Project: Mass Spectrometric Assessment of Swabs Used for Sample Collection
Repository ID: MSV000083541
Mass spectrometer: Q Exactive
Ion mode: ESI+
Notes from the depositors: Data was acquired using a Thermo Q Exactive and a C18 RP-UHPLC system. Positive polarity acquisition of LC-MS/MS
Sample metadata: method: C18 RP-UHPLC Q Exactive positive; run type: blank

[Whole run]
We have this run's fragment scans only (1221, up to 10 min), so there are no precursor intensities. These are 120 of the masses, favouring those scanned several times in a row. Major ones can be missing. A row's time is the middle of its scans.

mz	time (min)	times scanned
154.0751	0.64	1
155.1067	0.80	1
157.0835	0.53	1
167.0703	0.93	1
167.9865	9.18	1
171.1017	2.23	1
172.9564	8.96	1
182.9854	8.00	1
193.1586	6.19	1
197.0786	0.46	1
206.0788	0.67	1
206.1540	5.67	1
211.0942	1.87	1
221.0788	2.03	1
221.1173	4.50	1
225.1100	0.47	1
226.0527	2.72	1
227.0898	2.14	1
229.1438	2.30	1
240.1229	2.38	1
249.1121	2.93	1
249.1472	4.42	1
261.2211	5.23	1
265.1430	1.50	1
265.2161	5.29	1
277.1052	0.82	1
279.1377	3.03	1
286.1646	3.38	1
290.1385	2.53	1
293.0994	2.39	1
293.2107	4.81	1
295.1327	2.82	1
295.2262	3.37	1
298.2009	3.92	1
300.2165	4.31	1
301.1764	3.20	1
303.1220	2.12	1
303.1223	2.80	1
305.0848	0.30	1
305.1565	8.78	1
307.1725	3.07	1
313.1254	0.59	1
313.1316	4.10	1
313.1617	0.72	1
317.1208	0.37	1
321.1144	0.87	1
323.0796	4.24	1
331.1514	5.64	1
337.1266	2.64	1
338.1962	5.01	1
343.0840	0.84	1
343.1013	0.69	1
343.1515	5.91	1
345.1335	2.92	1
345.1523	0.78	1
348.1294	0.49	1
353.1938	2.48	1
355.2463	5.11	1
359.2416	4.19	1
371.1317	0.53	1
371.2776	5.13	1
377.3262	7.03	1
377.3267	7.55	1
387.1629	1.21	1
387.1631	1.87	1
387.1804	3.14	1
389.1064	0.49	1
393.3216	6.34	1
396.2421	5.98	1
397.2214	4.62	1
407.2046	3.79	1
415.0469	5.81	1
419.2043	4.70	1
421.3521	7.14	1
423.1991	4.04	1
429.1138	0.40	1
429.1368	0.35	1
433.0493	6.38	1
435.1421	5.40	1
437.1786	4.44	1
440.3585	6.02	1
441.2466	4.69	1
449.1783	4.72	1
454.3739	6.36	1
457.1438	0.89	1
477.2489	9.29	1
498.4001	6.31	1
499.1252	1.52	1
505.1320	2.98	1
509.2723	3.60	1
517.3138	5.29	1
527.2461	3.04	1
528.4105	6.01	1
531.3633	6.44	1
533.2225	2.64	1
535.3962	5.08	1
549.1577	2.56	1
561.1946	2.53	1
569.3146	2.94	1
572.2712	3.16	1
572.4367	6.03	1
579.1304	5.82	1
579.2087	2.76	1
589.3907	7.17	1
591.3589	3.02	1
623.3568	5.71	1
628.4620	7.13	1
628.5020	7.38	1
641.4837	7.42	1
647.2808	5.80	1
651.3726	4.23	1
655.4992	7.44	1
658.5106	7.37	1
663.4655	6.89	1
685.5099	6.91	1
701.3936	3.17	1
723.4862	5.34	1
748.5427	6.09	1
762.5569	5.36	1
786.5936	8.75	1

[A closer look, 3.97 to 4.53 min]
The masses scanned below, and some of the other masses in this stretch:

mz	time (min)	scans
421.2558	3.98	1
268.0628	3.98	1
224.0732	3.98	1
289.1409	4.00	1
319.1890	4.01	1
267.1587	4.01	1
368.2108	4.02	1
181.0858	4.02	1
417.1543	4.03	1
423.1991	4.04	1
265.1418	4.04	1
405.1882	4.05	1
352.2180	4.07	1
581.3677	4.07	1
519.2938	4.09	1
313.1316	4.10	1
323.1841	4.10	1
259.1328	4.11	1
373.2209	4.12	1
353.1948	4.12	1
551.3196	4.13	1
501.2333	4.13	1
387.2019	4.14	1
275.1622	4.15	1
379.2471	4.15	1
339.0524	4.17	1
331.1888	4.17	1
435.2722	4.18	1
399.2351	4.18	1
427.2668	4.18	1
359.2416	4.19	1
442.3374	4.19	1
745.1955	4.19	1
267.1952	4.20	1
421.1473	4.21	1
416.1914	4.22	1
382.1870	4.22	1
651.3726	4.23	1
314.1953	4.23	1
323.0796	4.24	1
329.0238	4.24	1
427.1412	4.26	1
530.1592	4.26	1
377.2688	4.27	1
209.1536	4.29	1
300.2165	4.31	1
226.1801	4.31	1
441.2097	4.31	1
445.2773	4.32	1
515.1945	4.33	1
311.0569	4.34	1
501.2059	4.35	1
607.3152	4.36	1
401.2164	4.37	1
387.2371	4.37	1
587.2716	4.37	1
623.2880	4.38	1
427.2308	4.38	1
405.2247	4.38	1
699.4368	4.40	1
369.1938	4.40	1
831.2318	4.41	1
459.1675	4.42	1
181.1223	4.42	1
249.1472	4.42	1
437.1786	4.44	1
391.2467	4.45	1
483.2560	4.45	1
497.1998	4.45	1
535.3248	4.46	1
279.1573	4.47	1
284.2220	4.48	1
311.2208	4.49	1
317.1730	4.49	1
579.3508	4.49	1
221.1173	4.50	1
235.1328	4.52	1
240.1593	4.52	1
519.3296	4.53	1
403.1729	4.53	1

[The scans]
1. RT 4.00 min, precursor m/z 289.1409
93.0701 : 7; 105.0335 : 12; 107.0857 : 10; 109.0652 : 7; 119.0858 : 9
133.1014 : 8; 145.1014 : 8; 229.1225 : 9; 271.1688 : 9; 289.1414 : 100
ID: Ion C15H22NaO4+, likely [M+Na]+ of C15H22O4; structure open. Estimated probability 0.94.
Fragment ions:
93.0701 C7H9+
105.0335 C7H5O+
107.0857 C8H11+
109.0652 C7H9O+
119.0858 C9H11+
133.1014 C10H13+
145.1014 C11H13+
229.1225 C15H17O2+
289.1414 C15H22NaO4+ precursor

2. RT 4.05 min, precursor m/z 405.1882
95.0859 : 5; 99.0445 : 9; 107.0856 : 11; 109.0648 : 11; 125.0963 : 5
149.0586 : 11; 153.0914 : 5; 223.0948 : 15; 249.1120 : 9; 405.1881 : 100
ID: Ion C20H30NaO7+, likely [M+Na]+ of C20H30O7; structure open. Estimated probability 0.93.
Fragment ions:
95.0859 C7H11+
99.0445 C5H7O2+
107.0856 C8H11+
109.0648 C7H9O+
125.0963 C8H13O+
153.0914 C9H13O2+
223.0948 C10H16NaO4+
249.1120 C14H17O4+
405.1881 C20H30NaO7+ precursor

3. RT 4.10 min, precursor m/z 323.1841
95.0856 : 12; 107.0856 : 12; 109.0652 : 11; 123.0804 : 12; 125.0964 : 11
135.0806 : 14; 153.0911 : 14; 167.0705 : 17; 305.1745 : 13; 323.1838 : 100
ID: Ion formula probably C18H27O5+. Another ion of the same compound would help confirm this. Estimated probability 0.69.
Fragment ions:
95.0856 C7H11+
107.0856 C8H11+
109.0652 C7H9O+
123.0804 C8H11O+
125.0964 C8H13O+
135.0806 C9H11O+
153.0911 C9H13O2+
167.0705 C9H11O3+
305.1745 C18H25O4+
323.1838 C18H27O5+ precursor

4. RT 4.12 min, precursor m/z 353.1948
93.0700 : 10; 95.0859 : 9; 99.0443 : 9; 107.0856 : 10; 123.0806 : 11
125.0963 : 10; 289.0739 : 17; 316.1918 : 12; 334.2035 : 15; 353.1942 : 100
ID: Ion formula C19H29O6+; adduct and structure open. A better scan would help confirm this. Estimated probability 0.92.
Fragment ions:
93.0700 C7H9+
95.0859 C7H11+
99.0443 C5H7O2+
107.0856 C8H11+
123.0806 C8H11O+
125.0963 C8H13O+
353.1942 C19H29O6+ precursor

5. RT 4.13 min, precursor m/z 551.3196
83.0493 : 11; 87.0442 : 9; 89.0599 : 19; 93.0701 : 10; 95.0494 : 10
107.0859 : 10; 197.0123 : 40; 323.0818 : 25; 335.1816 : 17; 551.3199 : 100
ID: Ion formula probably C30H47O9+. A better scan would help confirm this. Estimated probability 0.71.
Fragment ions:
83.0493 C5H7O+
87.0442 C4H7O2+
89.0599 C4H9O2+
93.0701 C7H9+
95.0494 C6H7O+
107.0859 C8H11+
551.3199 C30H47O9+ precursor

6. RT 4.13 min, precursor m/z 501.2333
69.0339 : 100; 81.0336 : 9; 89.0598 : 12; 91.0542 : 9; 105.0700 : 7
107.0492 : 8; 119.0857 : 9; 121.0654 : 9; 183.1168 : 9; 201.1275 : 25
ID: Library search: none. Tentative formulas, best first: C24H37O11+, score 0.88. If C24H37O11+: peaks explained: 201.1275 C14H17O+, 183.1168 C14H15+, 121.0654 C8H9O+, 119.0857 C9H11+, 107.0492 C7H7O+, 105.0700 C8H9+, 91.0542 C7H7+, 89.0598 C4H9O2+, 81.0336 C5H5O+, 69.0339 C4H5O+.

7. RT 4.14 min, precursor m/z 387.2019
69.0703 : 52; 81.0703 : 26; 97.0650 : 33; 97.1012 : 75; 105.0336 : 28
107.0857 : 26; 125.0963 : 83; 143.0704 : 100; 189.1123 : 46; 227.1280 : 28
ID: Ion formula probably C19H31O8+. A better scan would help confirm this. Estimated probability 0.80.
Fragment ions:
69.0703 C5H9+
81.0703 C6H9+
97.0650 C6H9O+
97.1012 C7H13+
105.0336 C7H5O+
107.0857 C8H11+
125.0963 C8H13O+
143.0704 C7H11O3+
189.1123 C9H17O4+
227.1280 C12H19O4+

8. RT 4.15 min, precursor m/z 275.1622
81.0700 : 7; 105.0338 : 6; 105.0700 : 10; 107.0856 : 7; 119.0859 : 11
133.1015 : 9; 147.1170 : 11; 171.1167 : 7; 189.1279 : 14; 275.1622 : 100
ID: Ion formula probably C15H24NaO3+. A better scan would help confirm this. Estimated probability 0.67.
Fragment ions:
81.0700 C6H9+
105.0338 C7H5O+
105.0700 C8H9+
107.0856 C8H11+
119.0859 C9H11+
133.1015 C10H13+
147.1170 C11H15+
171.1167 C13H15+
189.1279 C13H17O+
275.1622 C15H24NaO3+ precursor

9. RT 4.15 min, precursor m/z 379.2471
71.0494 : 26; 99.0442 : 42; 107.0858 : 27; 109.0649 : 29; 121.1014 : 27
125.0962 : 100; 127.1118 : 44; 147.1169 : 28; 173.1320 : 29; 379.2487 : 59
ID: Ion C22H35O5+, likely [M+H]+ of C22H34O5; structure open. Estimated probability 0.77.
Fragment ions:
71.0494 C4H7O+
99.0442 C5H7O2+
107.0858 C8H11+
109.0649 C7H9O+
121.1014 C9H13+
125.0962 C8H13O+
127.1118 C8H15O+
147.1169 C11H15+
173.1320 C13H17+
379.2487 C22H35O5+ precursor

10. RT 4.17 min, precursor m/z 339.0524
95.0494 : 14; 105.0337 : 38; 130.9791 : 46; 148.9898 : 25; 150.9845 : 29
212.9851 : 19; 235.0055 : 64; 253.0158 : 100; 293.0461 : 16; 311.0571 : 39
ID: Probably not a sample metabolite as such: iron adduct ion, FeC14H19O6+. Estimated probability 0.56.

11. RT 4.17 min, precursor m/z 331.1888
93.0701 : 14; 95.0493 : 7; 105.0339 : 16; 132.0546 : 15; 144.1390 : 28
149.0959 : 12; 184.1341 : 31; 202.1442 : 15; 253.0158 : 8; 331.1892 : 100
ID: Ion formula probably C18H28NaO4+. Another ion of the same compound would help confirm this. Estimated probability 0.67.
Fragment ions:
93.0701 C7H9+
95.0493 C6H7O+
105.0339 C7H5O+
149.0959 C10H13O+
331.1892 C18H28NaO4+ precursor

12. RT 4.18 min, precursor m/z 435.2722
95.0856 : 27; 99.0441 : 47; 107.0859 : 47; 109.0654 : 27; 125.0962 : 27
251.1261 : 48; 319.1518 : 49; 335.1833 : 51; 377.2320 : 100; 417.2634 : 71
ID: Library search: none. Tentative formulas, best first: C23H40NaO6+, score 0.57. The first would be C23H40O6 as [M+Na]+. If C23H40NaO6+: fragment formulas: 417.2634 C23H38NaO5+, 335.1833 C17H28NaO5+, 319.1518 C16H24NaO5+, 251.1261 C12H20NaO4+, 125.0962 C8H13O+, 109.0654 C7H9O+, 107.0859 C8H11+, 99.0441 C5H7O2+, 95.0856 C7H11+. Neutral losses: H2O to 417.2634.

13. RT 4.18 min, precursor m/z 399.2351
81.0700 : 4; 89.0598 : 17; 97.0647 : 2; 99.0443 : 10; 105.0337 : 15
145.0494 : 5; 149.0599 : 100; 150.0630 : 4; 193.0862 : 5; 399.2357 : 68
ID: Ion C19H36NaO7+, likely [M+Na]+ of C19H36O7; structure open. A better scan would help confirm this. Estimated probability 0.75.
Fragment ions:
81.0700 C6H9+
89.0598 C4H9O2+
99.0443 C5H7O2+
105.0337 C7H5O+
145.0494 C6H9O4+
149.0599 C9H9O2+
193.0862 C11H13O3+
399.2357 C19H36NaO7+ precursor

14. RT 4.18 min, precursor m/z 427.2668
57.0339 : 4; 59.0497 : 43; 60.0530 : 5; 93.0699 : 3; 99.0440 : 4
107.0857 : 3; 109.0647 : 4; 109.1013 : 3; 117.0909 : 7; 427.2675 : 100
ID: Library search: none. Tentative formulas, best first: C23H39O7+, score 0.18. Low-mass fragments fit 109.1013 C8H13+, 107.0857 C8H11+, 93.0699 C7H9+, 59.0497 C3H7O+, 57.0339 C3H5O+.

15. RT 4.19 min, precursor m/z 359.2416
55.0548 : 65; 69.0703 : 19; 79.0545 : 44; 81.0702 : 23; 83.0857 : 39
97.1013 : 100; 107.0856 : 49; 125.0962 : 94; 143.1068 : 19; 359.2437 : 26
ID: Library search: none. Tentative formulas, best first: C19H35O6+, score 0.64. The first would be C19H34O6 as [M+H]+. If C19H35O6+: peaks explained: 143.1068 C8H15O2+, 125.0962 C8H13O+, 107.0856 C8H11+, 97.1013 C7H13+, 83.0857 C6H11+, 81.0702 C6H9+, 79.0545 C6H7+, 69.0703 C5H9+, 55.0548 C4H7+.

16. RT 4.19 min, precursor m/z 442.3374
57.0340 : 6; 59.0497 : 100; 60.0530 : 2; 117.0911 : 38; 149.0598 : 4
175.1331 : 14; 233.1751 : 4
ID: [M+NH4]+ of C21H44O8, probably PPG (7), CC(O)COC(C)COC(C)COC(C)COC(C)COC(C)COC(C)CO. Estimated probability 0.86.
Fragment ions:
57.0340 C3H5O+
59.0497 C3H7O+
117.0911 C6H13O2+
149.0598 C9H9O2+
175.1331 C9H19O3+
Candidates for C21H44O8 [M+NH4]+, with the chance of each:
PPG (7), CC(O)COC(C)COC(C)COC(C)COC(C)COC(C)COC(C)CO 86%
CC(O)COCC(C)OCC(C)OCC(C)OCC(C)OCC(C)OCC(C)O 3%
other 11%

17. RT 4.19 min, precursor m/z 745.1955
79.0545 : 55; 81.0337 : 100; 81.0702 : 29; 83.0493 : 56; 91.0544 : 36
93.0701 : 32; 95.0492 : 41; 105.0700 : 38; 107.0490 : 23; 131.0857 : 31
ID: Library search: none. Tentative formulas, best first: C35H37O18+, score 0.79. The first would be C35H36O18 as [M+H]+. If C35H37O18+: peaks explained: 131.0857 C10H11+, 107.0490 C7H7O+, 105.0700 C8H9+, 95.0492 C6H7O+, 93.0701 C7H9+, 91.0544 C7H7+, 83.0493 C5H7O+, 81.0702 C6H9+, 81.0337 C5H5O+, 79.0545 C6H7+.

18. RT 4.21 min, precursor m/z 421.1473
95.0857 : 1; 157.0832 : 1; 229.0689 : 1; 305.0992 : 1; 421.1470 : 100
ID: Ion formula probably C19H26NaO9+. Estimated probability 0.80.
Fragment ions:
95.0857 C7H11+
157.0832 C6H14NaO3+
229.0689 C8H14NaO6+
305.0992 C14H18NaO6+
421.1470 C19H26NaO9+ precursor

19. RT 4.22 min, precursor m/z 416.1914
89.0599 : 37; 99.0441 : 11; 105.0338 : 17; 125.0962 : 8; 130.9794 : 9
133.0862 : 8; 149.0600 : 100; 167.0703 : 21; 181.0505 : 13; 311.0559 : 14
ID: Ion C19H30NO9+, likely [M+NH4]+ of C19H26O9; structure open. Estimated probability 0.87. Likely class: Benzene and substituted derivatives. A better scan would help confirm this.
Fragment ions:
89.0599 C4H9O2+
99.0441 C5H7O2+
105.0338 C7H5O+
125.0962 C8H13O+
133.0862 C6H13O3+
149.0600 C9H9O2+
167.0703 C9H11O3+
181.0505 C9H9O4+

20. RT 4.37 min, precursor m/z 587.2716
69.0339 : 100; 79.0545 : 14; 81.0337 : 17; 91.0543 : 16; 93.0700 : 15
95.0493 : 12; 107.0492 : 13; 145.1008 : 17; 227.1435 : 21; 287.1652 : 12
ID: Ion formula C28H43O13+; adduct and structure open. Estimated probability 0.95.
Fragment ions:
69.0339 C4H5O+
79.0545 C6H7+
81.0337 C5H5O+
91.0543 C7H7+
93.0700 C7H9+
95.0493 C6H7O+
107.0492 C7H7O+
145.1008 C11H13+
227.1435 C16H19O+
287.1652 C18H23O3+

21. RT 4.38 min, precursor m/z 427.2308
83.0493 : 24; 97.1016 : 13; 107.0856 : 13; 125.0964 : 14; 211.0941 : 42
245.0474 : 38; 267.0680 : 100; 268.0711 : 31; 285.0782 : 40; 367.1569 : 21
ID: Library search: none. Formula: undetermined. Low-mass fragments fit 125.0964 C8H13O+, 107.0856 C8H11+, 97.1016 C7H13+, 83.0493 C5H7O+.

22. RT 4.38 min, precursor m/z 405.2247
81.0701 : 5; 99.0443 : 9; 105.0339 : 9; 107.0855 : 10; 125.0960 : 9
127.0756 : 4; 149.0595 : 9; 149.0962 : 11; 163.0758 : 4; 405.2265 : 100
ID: Ion formula probably C21H34NaO6+. A better scan would help confirm this. Estimated probability 0.78.
Fragment ions:
81.0701 C6H9+
99.0443 C5H7O2+
105.0339 C7H5O+
107.0855 C8H11+
125.0960 C8H13O+
127.0756 C7H11O2+
149.0595 C9H9O2+
149.0962 C10H13O+
163.0758 C10H11O2+
405.2265 C21H34NaO6+ precursor

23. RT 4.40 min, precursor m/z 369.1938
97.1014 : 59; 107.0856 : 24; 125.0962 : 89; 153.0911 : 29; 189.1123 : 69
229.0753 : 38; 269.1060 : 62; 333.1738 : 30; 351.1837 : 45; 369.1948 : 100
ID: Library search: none. Tentative formulas, best first: C16H33O7S+, score 0.86; C16H35O5P2+, score 0.13. The first would be C16H32O7S as [M+H]+. If C16H33O7S+: fragment formulas: 351.1837 C16H31O6S+, 333.1738 C16H29O5S+, 269.1060 C10H21O6S+, 229.0753 C7H17O6S+, 189.1123 C9H17O4+, 153.0911 C9H13O2+, 125.0962 C8H13O+, 107.0856 C8H11+, 97.1014 C7H13+. Neutral losses: H2O to 351.1837, 2 H2O to 333.1738.

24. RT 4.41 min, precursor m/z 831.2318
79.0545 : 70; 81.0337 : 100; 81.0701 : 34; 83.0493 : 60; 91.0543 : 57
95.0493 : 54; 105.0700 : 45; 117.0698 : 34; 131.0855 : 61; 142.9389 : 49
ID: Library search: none. Formula: undetermined. Low-mass fragments fit 131.0855 C10H11+, 117.0698 C9H9+, 105.0700 C8H9+, 95.0493 C6H7O+, 91.0543 C7H7+, 83.0493 C5H7O+, 81.0701 C6H9+, 81.0337 C5H5O+, 79.0545 C6H7+.

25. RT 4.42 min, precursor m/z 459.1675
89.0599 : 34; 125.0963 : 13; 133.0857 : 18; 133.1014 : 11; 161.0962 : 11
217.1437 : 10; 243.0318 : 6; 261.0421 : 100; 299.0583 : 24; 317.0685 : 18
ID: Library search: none. Tentative formulas, best first: C21H31O9S+, score 0.75. The first would be C21H30O9S as [M+H]+. If C21H31O9S+: fragments: 317.0685 C13H17O7S+, 299.0583 C13H15O6S+, 261.0421 C10H13O6S+, 243.0318 C10H11O5S+, 217.1437 C11H21O4+, 161.0962 C11H13O+, 133.1014 C10H13+, 133.0857 C6H13O3+, 125.0963 C8H13O+, 89.0599 C4H9O2+.

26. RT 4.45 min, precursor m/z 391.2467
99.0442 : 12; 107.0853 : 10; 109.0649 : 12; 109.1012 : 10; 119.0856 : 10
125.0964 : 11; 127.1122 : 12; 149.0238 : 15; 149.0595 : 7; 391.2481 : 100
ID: Ion formula C23H35O5+; adduct and structure open. A better scan would help confirm this. Estimated probability 0.91.
Fragment ions:
99.0442 C5H7O2+
107.0853 C8H11+
109.0649 C7H9O+
109.1012 C8H13+
119.0856 C9H11+
125.0964 C8H13O+
127.1122 C8H15O+
149.0238 C8H5O3+
149.0595 C9H9O2+
391.2481 C23H35O5+ precursor

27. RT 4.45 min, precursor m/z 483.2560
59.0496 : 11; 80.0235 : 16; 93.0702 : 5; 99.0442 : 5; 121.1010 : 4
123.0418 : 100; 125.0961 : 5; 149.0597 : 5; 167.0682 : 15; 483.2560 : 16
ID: Ion formula probably C23H40NaO9+. Another ion of the same compound would help confirm this. Estimated probability 0.76.
Fragment ions:
59.0496 C3H7O+
93.0702 C7H9+
99.0442 C5H7O2+
121.1010 C9H13+
123.0418 C5H8NaO2+
125.0961 C8H13O+
149.0597 C9H9O2+
167.0682 C7H12NaO3+
483.2560 C23H40NaO9+ precursor

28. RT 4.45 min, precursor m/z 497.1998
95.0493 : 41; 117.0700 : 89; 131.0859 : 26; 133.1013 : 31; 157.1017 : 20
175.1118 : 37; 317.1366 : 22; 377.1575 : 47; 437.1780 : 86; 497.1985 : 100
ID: Ion C22H34NaO11+, likely [M+Na]+ of C22H34O11; structure open. Estimated probability 0.80.
Fragment ions:
95.0493 C6H7O+
117.0700 C9H9+
131.0859 C10H11+
133.1013 C10H13+
157.1017 C12H13+
175.1118 C12H15O+
317.1366 C16H22NaO5+
377.1575 C18H26NaO7+
437.1780 C20H30NaO9+
497.1985 C22H34NaO11+ precursor

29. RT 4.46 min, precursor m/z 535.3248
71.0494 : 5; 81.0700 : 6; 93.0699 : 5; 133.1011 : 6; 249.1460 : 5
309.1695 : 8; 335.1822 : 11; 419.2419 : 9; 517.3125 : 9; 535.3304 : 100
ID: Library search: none. Tentative formulas, best first: C28H48NaO8+, score 0.66. The first would be C28H48O8 as [M+Na]+. If C28H48NaO8+: fragment formulas: 517.3125 C28H46NaO7+, 419.2419 C22H36NaO6+, 335.1822 C17H28NaO5+, 309.1695 C17H25O5+, 249.1460 C13H22NaO3+, 133.1011 C10H13+, 93.0699 C7H9+, 81.0700 C6H9+, 71.0494 C4H7O+.

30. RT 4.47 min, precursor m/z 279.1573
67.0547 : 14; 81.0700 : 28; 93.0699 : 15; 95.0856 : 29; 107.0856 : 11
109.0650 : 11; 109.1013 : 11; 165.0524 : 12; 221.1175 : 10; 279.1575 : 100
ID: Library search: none. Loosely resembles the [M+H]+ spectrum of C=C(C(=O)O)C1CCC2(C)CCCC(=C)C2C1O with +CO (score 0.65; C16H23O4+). Tentative formulas, best first: C14H24NaO4+, score 0.11. Low-mass fragments fit 109.1013 C8H13+, 109.0650 C7H9O+, 107.0856 C8H11+, 95.0856 C7H11+, 93.0699 C7H9+, 81.0700 C6H9+, 67.0547 C5H7+.

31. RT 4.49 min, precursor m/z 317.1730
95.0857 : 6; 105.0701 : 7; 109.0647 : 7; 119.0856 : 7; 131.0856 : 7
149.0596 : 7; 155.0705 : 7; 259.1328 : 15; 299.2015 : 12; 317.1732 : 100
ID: Ion formula probably C17H26NaO4+. Another ion of the same compound would help confirm this. Estimated probability 0.62.
Fragment ions:
95.0857 C7H11+
105.0701 C8H9+
109.0647 C7H9O+
119.0856 C9H11+
131.0856 C10H11+
149.0596 C9H9O2+
155.0705 C8H11O3+
317.1732 C17H26NaO4+ precursor

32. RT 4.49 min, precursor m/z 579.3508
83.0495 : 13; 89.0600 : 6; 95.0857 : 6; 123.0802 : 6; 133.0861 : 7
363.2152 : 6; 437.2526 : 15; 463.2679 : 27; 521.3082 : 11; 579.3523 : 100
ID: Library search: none. Tentative formulas, best first: C30H52NaO9+, score 0.19. Low-mass fragments fit 133.0861 C6H13O3+, 95.0857 C7H11+, 89.0600 C4H9O2+, 83.0495 C5H7O+.

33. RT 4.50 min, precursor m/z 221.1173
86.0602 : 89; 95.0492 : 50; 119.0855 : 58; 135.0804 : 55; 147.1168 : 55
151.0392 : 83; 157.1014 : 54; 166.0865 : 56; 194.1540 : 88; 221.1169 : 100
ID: Ion formula C13H17O3+; adduct and structure open. Estimated probability 1.00.
Fragment ions:
95.0492 C6H7O+
119.0855 C9H11+
135.0804 C9H11O+
147.1168 C11H15+
151.0392 C8H7O3+
157.1014 C12H13+
221.1169 C13H17O3+ precursor
Candidates for C13H18O4 [M+H-H2O]+, with the chance of each:
8-(5-formylfuran-2-yl)octanoic acid, O=Cc1ccc(CCCCCCCC(=O)O)o1 37%
other 63%

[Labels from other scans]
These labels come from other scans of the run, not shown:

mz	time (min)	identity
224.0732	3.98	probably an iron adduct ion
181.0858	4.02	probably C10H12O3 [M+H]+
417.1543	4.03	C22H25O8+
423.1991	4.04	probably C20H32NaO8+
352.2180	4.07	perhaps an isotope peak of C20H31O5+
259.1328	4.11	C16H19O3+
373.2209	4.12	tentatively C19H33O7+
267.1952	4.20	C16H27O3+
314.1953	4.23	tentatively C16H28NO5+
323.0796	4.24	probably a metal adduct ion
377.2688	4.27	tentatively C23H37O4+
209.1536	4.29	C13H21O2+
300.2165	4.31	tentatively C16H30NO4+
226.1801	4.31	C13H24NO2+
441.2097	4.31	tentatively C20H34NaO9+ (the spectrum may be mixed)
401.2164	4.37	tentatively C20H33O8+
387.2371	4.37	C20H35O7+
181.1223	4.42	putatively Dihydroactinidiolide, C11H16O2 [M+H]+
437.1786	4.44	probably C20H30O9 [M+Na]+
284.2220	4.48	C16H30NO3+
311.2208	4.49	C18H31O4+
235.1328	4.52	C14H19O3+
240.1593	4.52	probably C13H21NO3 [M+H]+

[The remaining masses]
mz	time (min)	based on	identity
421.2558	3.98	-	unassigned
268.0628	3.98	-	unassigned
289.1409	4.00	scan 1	probably C15H22O4 [M+Na]+
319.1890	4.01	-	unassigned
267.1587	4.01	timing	probably [M+H]+ of the molecule that gives 289.1409 (C15H22O4)
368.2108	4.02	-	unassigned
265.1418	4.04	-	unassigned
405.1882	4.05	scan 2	probably C20H30O7 [M+Na]+
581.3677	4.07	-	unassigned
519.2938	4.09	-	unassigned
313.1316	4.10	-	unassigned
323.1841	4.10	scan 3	tentatively C18H27O5+
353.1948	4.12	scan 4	probably C19H29O6+
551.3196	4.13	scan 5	tentatively C30H47O9+
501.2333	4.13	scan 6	unassigned
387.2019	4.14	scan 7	tentatively C19H31O8+
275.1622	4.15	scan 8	tentatively C15H24NaO3+
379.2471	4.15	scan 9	probably C22H34O5 [M+H]+
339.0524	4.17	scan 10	probably an iron adduct ion
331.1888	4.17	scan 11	tentatively C18H28NaO4+
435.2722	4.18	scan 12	unassigned
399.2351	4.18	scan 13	probably C19H36O7 [M+Na]+
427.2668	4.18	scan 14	unassigned
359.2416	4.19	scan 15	unassigned
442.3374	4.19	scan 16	likely PPG (7), C21H44O8 [M+NH4]+, usually a lab contaminant
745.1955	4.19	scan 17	unassigned
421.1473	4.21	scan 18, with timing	probably [M+Na]+ of the molecule that gives 416.1914 (C19H26O9)
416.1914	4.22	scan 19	probably C19H26O9 [M+NH4]+
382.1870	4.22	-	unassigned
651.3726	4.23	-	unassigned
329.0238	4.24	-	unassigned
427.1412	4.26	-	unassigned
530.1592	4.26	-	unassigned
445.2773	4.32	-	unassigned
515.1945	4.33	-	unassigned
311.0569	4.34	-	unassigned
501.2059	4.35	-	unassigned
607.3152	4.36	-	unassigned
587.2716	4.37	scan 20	C28H43O13+
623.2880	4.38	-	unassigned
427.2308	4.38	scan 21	unassigned
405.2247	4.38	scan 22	tentatively C21H34NaO6+
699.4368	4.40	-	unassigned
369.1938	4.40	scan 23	unassigned
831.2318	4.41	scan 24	unassigned
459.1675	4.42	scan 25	unassigned
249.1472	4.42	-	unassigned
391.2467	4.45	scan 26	probably C23H35O5+
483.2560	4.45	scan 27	tentatively C23H40NaO9+
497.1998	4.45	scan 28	probably C22H34O11 [M+Na]+
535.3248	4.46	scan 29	unassigned
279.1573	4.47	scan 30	unassigned
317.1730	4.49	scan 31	tentatively C17H26NaO4+
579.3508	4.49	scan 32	unassigned
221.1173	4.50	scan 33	C13H17O3+
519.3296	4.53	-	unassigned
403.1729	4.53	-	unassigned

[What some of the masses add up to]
- At 4.00 min, 2 masses probably come from one molecule, C15H22O4: 289.1409 [M+Na]+ and 267.1587 [M+H]+.
- At 4.22 min, 2 masses probably come from one molecule, C19H26O9: 416.1914 [M+NH4]+ and 421.1473 [M+Na]+.